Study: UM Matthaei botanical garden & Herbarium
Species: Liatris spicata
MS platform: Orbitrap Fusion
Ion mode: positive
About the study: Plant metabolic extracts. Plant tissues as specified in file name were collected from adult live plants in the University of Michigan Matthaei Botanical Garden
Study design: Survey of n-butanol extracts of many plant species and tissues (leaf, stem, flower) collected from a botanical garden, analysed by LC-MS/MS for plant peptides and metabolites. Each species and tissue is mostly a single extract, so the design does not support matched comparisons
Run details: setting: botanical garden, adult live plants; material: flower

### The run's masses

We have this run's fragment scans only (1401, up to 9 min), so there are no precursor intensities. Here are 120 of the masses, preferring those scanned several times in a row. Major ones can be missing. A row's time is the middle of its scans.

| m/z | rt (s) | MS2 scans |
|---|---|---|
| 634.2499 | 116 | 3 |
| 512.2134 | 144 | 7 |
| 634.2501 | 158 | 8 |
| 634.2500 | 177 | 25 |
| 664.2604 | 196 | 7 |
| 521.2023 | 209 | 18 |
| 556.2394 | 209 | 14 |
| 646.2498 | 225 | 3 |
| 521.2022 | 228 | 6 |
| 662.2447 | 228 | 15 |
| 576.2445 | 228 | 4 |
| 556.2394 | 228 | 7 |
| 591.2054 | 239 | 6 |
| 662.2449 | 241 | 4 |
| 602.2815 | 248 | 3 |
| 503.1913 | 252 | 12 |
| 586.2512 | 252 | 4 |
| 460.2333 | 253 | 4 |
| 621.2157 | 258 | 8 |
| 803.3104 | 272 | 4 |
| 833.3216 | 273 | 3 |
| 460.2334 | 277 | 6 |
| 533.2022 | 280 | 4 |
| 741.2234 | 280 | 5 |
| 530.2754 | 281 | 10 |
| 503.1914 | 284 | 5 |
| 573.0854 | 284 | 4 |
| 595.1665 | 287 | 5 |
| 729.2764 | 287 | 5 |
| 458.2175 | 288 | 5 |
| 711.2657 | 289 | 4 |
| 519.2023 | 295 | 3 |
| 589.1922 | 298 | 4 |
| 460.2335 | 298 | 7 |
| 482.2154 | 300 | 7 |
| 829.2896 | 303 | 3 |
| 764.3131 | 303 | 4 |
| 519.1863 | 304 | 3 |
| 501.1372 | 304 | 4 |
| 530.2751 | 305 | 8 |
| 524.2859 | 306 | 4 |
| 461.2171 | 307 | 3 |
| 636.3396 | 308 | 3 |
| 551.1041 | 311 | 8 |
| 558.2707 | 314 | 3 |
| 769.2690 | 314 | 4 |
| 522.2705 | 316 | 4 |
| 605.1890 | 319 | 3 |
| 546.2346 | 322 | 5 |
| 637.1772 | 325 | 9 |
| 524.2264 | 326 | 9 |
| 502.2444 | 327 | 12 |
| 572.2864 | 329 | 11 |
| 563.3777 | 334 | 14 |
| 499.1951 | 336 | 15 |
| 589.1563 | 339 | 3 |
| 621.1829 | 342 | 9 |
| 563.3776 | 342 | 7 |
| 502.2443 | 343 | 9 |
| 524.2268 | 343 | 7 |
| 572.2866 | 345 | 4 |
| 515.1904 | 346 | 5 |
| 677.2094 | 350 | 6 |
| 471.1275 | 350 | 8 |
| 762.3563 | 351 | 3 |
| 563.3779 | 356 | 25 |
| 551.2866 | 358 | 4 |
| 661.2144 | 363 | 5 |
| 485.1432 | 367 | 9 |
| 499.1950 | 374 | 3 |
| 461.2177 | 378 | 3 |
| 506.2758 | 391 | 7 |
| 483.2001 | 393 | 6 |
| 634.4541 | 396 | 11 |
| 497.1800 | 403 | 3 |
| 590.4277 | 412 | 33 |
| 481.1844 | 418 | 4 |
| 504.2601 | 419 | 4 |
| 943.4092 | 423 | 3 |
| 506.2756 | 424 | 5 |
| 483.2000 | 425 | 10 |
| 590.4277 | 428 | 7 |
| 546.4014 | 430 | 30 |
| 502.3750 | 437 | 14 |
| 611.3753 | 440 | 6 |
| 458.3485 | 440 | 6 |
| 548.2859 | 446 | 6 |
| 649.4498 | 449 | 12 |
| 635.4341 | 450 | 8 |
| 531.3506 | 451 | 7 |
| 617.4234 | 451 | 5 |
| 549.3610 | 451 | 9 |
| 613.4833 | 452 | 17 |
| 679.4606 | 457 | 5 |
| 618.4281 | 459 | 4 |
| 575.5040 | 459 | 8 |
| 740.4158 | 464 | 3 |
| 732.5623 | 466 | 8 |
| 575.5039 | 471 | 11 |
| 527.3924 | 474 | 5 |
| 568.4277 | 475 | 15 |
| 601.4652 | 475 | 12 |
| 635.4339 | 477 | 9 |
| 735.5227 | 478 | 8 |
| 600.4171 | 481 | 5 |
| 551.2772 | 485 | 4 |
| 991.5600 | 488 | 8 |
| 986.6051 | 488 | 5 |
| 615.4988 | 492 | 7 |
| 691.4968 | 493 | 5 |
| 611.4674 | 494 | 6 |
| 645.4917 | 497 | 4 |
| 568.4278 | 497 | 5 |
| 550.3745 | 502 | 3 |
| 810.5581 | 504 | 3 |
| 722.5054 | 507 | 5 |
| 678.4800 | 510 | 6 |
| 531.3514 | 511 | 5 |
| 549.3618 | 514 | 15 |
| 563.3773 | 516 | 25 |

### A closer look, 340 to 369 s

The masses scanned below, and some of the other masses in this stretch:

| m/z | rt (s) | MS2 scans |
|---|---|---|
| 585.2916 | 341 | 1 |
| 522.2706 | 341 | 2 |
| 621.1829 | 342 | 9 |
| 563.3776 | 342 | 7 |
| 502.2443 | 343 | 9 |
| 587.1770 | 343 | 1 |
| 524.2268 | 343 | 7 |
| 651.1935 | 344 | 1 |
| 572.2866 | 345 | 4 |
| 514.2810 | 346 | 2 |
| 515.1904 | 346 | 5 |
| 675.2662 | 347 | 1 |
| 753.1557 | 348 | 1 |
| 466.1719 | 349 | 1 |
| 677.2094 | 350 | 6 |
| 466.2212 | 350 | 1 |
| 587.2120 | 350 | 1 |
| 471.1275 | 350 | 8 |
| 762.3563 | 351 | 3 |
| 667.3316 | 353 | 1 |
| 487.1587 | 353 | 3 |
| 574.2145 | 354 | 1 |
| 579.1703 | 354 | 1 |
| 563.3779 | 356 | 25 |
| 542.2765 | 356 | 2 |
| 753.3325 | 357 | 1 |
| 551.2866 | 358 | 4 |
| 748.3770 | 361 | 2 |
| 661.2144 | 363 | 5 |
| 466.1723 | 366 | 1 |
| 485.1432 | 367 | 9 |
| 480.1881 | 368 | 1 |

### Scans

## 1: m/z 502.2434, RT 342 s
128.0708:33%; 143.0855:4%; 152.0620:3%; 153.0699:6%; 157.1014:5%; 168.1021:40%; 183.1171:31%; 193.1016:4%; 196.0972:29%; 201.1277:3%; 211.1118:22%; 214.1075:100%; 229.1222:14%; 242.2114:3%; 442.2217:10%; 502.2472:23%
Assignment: C27H36NO8+; most likely C27H35NO8 as [M+H]+. No structure assigned. Class: Prenol lipids.
Assigned peaks: 502.2472 = C27H36NO8+ (precursor); 442.2217 = C25H32NO6+ (loss of C2H4O2); 229.1222 = C15H17O2+; 214.1075 = C10H16NO4+; 211.1118 = C15H15O+; 196.0972 = C10H14NO3+; 183.1171 = C14H15+; 168.1021 = C9H14NO2+; 157.1014 = C12H13+; 153.0699 = C12H9+; 143.0855 = C11H11+; 128.0708 = C6H10NO2+

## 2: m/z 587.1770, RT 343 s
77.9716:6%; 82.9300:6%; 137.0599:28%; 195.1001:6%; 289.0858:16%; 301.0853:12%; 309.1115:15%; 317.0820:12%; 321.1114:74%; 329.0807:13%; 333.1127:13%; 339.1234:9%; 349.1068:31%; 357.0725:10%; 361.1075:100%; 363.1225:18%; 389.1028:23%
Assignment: Tentative composition C27H32NaO13+. A better scan would help confirm this.
Assigned peaks: 339.1234 = C20H19O5+; 333.1127 = C21H17O4+; 317.0820 = C20H13O4+; 289.0858 = C19H13O3+; 195.1001 = C9H16NaO3+; 137.0599 = C8H9O2+

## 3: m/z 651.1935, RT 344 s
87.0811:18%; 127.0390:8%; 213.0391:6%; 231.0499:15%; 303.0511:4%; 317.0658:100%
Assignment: Tentative composition C30H35O16+. A better scan would help confirm this.
Assigned peaks: 317.0658 = C16H13O7+; 231.0499 = C9H11O7+; 213.0391 = C9H9O6+; 127.0390 = C6H7O3+; 87.0811 = C5H11O+

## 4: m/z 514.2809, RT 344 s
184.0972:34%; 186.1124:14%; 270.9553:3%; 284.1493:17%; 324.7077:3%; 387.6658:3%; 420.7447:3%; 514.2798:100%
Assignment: Formula candidates: C29H40NO7+, score 0.35.

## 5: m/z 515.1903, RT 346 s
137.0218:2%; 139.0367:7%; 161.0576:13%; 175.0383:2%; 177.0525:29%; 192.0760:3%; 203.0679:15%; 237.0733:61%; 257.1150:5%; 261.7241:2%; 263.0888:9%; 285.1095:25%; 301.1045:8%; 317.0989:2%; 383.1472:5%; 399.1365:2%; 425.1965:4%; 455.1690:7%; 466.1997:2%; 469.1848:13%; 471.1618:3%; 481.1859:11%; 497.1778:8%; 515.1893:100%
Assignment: Tentative composition C27H31O10+. A better scan would help confirm this.

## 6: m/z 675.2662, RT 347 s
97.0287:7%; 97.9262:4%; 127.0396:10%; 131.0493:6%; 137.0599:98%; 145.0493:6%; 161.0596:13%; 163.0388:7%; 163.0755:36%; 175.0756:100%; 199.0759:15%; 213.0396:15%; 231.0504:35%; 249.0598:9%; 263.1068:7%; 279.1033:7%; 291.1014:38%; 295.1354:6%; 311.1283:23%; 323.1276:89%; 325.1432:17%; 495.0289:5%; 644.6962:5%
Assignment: Tentative composition C34H43O14+.
Assigned peaks: 325.1432 = C20H21O4+; 323.1276 = C20H19O4+; 311.1283 = C19H19O4+; 291.1014 = C19H15O3+; 279.1033 = C18H15O3+; 263.1068 = C18H15O2+; 249.0598 = C9H13O8+; 231.0504 = C9H11O7+; 213.0396 = C9H9O6+; 199.0759 = C13H11O2+; 175.0756 = C11H11O2+; 163.0755 = C10H11O2+; 163.0388 = C9H7O3+; 161.0596 = C10H9O2+; 145.0493 = C6H9O4+; 137.0599 = C8H9O2+; 131.0493 = C9H7O+; 127.0396 = C6H7O3+; 97.0287 = C5H5O2+

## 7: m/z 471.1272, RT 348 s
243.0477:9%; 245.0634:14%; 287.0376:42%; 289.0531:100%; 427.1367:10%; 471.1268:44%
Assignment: Tentative composition C22H24NaO10+.
Assigned peaks: 471.1268 = C22H24NaO10+ (precursor); 427.1367 = C21H24NaO8+ (loss of CO2); 289.0531 = C9H14NaO9+; 287.0376 = C9H12NaO9+; 245.0634 = C8H14NaO7+; 243.0477 = C8H12NaO7+

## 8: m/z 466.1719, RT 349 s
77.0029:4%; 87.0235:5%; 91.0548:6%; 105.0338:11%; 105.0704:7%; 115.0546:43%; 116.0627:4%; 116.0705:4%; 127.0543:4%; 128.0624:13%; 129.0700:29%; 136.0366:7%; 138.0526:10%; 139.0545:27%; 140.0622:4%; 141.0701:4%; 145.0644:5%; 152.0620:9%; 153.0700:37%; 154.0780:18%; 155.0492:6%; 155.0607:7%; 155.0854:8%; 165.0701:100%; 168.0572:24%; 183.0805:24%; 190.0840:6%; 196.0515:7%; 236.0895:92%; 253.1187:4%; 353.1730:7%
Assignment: Tentative composition C22H28NO10+. A better scan would help confirm this.
Assigned peaks: 183.0805 = C13H11O+; 168.0572 = C12H8O+•; 165.0701 = C13H9+; 155.0854 = C12H11+; 155.0492 = C11H7O+; 154.0780 = C12H10+•; 153.0700 = C12H9+; 145.0644 = C10H9O+; 141.0701 = C11H9+; 139.0545 = C11H7+; 129.0700 = C10H9+; 128.0624 = C10H8+•; 115.0546 = C9H7+; 105.0704 = C8H9+; 105.0338 = C7H5O+; 91.0548 = C7H7+

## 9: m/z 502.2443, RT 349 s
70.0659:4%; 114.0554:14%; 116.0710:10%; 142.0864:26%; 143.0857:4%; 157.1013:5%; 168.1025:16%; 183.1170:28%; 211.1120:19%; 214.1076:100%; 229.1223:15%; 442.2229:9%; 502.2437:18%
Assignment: C27H36NO8+; most likely C27H35NO8 as [M+H]+. No structure assigned. Class: Prenol lipids.
Assigned peaks: 502.2437 = C27H36NO8+ (precursor); 442.2229 = C25H32NO6+ (loss of C2H4O2); 229.1223 = C15H17O2+; 214.1076 = C10H16NO4+; 211.1120 = C15H15O+; 183.1170 = C14H15+; 168.1025 = C9H14NO2+; 157.1013 = C12H13+; 142.0864 = C7H12NO2+; 116.0710 = C5H10NO2+; 114.0554 = C5H8NO2+; 70.0659 = C4H8N+

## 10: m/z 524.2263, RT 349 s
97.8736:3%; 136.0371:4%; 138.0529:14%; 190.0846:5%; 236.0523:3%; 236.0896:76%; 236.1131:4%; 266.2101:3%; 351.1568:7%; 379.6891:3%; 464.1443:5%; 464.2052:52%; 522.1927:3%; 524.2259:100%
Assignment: Elutes with scan 1, and together they fit one molecule, C27H35NO8, as [M+H]+ there and [M+Na]+ here. That would make the ion C27H35NNaO8+.
Assigned peaks: 524.2259 = C27H35NNaO8+ (precursor); 464.2052 = C25H31NNaO6+ (loss of C2H4O2); 351.1568 = C20H24NaO4+; 236.1131 = C9H18NO6+; 236.0896 = C10H15NNaO4+; 236.0523 = C9H11NNaO5+; 190.0846 = C9H13NNaO2+; 138.0529 = C5H9NNaO2+; 136.0371 = C5H7NNaO2+

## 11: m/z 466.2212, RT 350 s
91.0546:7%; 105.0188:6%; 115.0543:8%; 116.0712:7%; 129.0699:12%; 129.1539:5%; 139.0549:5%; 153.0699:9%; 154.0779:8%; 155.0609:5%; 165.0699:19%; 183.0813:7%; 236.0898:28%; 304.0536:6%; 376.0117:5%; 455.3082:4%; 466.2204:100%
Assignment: Low-mass fragments fit 129.0699 C10H9+, 116.0712 C5H10NO2+, 115.0543 C9H7+, 105.0188 C3H5O4+, 91.0546 C7H7+. Commonly read as 91.0546 (benzyl or tropylium), though other structures fit.

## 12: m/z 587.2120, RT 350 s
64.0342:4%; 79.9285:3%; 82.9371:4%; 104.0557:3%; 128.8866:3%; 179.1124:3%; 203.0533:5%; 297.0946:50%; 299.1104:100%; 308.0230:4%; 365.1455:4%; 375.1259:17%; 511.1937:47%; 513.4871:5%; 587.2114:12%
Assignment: Formula candidates: C28H36NaO12+, score 0.20.

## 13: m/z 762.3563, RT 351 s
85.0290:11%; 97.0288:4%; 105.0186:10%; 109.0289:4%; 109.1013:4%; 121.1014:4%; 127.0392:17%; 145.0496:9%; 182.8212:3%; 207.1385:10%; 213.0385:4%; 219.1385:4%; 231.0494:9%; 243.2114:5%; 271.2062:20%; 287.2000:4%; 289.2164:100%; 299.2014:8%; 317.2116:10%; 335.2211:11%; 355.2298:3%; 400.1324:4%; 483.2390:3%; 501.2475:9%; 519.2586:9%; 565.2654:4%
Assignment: Low-mass fragments fit 127.0392 C6H7O3+, 105.0186 C3H5O4+, 85.0290 C4H5O2+.

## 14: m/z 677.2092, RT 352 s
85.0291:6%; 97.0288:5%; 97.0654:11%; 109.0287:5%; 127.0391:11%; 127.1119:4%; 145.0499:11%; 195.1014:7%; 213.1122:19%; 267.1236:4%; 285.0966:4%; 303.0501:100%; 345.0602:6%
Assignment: Ion formula C32H37O16+; adduct and structure open. Class: Flavonoids.
Assigned peaks: 345.0602 = C17H13O8+; 303.0501 = C15H11O7+; 213.1122 = C11H17O4+; 195.1014 = C11H15O3+; 145.0499 = C6H9O4+; 127.1119 = C8H15O+; 127.0391 = C6H7O3+; 109.0287 = C6H5O2+; 97.0654 = C6H9O+; 97.0288 = C5H5O2+; 85.0291 = C4H5O2+

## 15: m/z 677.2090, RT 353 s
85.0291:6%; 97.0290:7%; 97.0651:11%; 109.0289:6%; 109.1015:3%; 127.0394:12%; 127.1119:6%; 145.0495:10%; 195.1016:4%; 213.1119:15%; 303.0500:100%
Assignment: Ion formula C32H37O16+; adduct and structure open. Class: Flavonoids.
Assigned peaks: 303.0500 = C15H11O7+; 213.1119 = C11H17O4+; 195.1016 = C11H15O3+; 145.0495 = C6H9O4+; 127.1119 = C8H15O+; 127.0394 = C6H7O3+; 109.0289 = C6H5O2+; 97.0651 = C6H9O+; 97.0290 = C5H5O2+; 85.0291 = C4H5O2+

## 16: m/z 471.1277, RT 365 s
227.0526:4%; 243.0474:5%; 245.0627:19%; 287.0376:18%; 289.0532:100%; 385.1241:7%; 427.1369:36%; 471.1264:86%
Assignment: Tentative composition C22H24NaO10+.
Assigned peaks: 471.1264 = C22H24NaO10+ (precursor); 427.1369 = C21H24NaO8+ (loss of CO2); 289.0532 = C9H14NaO9+; 287.0376 = C9H12NaO9+; 245.0627 = C8H14NaO7+; 243.0474 = C8H12NaO7+

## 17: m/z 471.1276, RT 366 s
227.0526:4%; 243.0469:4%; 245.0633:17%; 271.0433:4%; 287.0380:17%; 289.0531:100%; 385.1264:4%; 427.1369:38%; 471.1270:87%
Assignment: Tentative composition C22H24NaO10+.
Assigned peaks: 471.1270 = C22H24NaO10+ (precursor); 427.1369 = C21H24NaO8+ (loss of CO2); 289.0531 = C9H14NaO9+; 287.0380 = C9H12NaO9+; 271.0433 = C9H12NaO8+; 245.0633 = C8H14NaO7+; 227.0526 = C8H12NaO6+

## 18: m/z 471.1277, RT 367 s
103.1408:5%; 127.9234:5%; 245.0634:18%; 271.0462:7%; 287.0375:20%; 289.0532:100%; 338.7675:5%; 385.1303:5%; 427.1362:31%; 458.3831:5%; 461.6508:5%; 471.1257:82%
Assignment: Tentative composition C22H24NaO10+.
Assigned peaks: 471.1257 = C22H24NaO10+ (precursor); 427.1362 = C21H24NaO8+ (loss of CO2); 385.1303 = C21H21O7+ (loss of CH3NaO3); 289.0532 = C9H14NaO9+; 287.0375 = C9H12NaO9+; 271.0462 = C11H11O8+; 245.0634 = C8H14NaO7+

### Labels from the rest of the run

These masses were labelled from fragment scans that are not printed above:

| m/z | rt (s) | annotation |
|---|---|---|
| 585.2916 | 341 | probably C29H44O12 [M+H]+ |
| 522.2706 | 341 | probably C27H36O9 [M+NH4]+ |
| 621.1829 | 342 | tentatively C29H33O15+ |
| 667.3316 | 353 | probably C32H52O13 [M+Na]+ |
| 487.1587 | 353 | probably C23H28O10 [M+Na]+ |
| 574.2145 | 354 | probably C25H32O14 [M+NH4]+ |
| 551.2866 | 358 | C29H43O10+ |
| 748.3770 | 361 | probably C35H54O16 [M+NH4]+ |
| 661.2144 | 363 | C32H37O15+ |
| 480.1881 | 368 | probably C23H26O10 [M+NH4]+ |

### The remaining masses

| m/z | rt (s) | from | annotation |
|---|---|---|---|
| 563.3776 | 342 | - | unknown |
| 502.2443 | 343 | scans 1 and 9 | probably C27H35NO8 [M+H]+ |
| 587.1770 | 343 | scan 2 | tentatively C27H32NaO13+ |
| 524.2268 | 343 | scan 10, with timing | probably [M+Na]+ of the molecule that gives 502.2443 (C27H35NO8) |
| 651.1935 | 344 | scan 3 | tentatively C30H35O16+ |
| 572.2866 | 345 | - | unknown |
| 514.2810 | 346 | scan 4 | unknown |
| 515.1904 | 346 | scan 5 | tentatively C27H31O10+ |
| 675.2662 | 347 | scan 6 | tentatively C34H43O14+ |
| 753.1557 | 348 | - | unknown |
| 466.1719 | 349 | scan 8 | tentatively C22H28NO10+ |
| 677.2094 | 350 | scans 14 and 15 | C32H37O16+ |
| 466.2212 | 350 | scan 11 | unknown |
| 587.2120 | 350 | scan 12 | unknown |
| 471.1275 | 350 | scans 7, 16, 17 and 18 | tentatively C22H24NaO10+ |
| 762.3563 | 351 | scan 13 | unknown |
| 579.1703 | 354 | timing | probably [M+Na]+ of the molecule that gives 574.2145 (C25H32O14) |
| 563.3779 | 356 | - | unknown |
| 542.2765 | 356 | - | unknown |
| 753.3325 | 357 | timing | probably [M+Na]+ of the molecule that gives 748.3770 (C35H54O16) |
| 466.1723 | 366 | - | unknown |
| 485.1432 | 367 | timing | probably [M+Na]+ of the molecule that gives 480.1881 (C23H26O10) |

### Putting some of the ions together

- At 343 s, 2 masses probably come from one molecule, C27H35NO8: 502.2443 [M+H]+ and 524.2268 [M+Na]+.
- At 354 s, 2 masses probably come from one molecule, C25H32O14: 574.2145 [M+NH4]+ and 579.1703 [M+Na]+.
- At 361 s, 2 masses probably come from one molecule, C35H54O16: 748.3770 [M+NH4]+ and 753.3325 [M+Na]+.
- At 368 s, 2 masses probably come from one molecule, C23H26O10: 480.1881 [M+NH4]+ and 485.1432 [M+Na]+.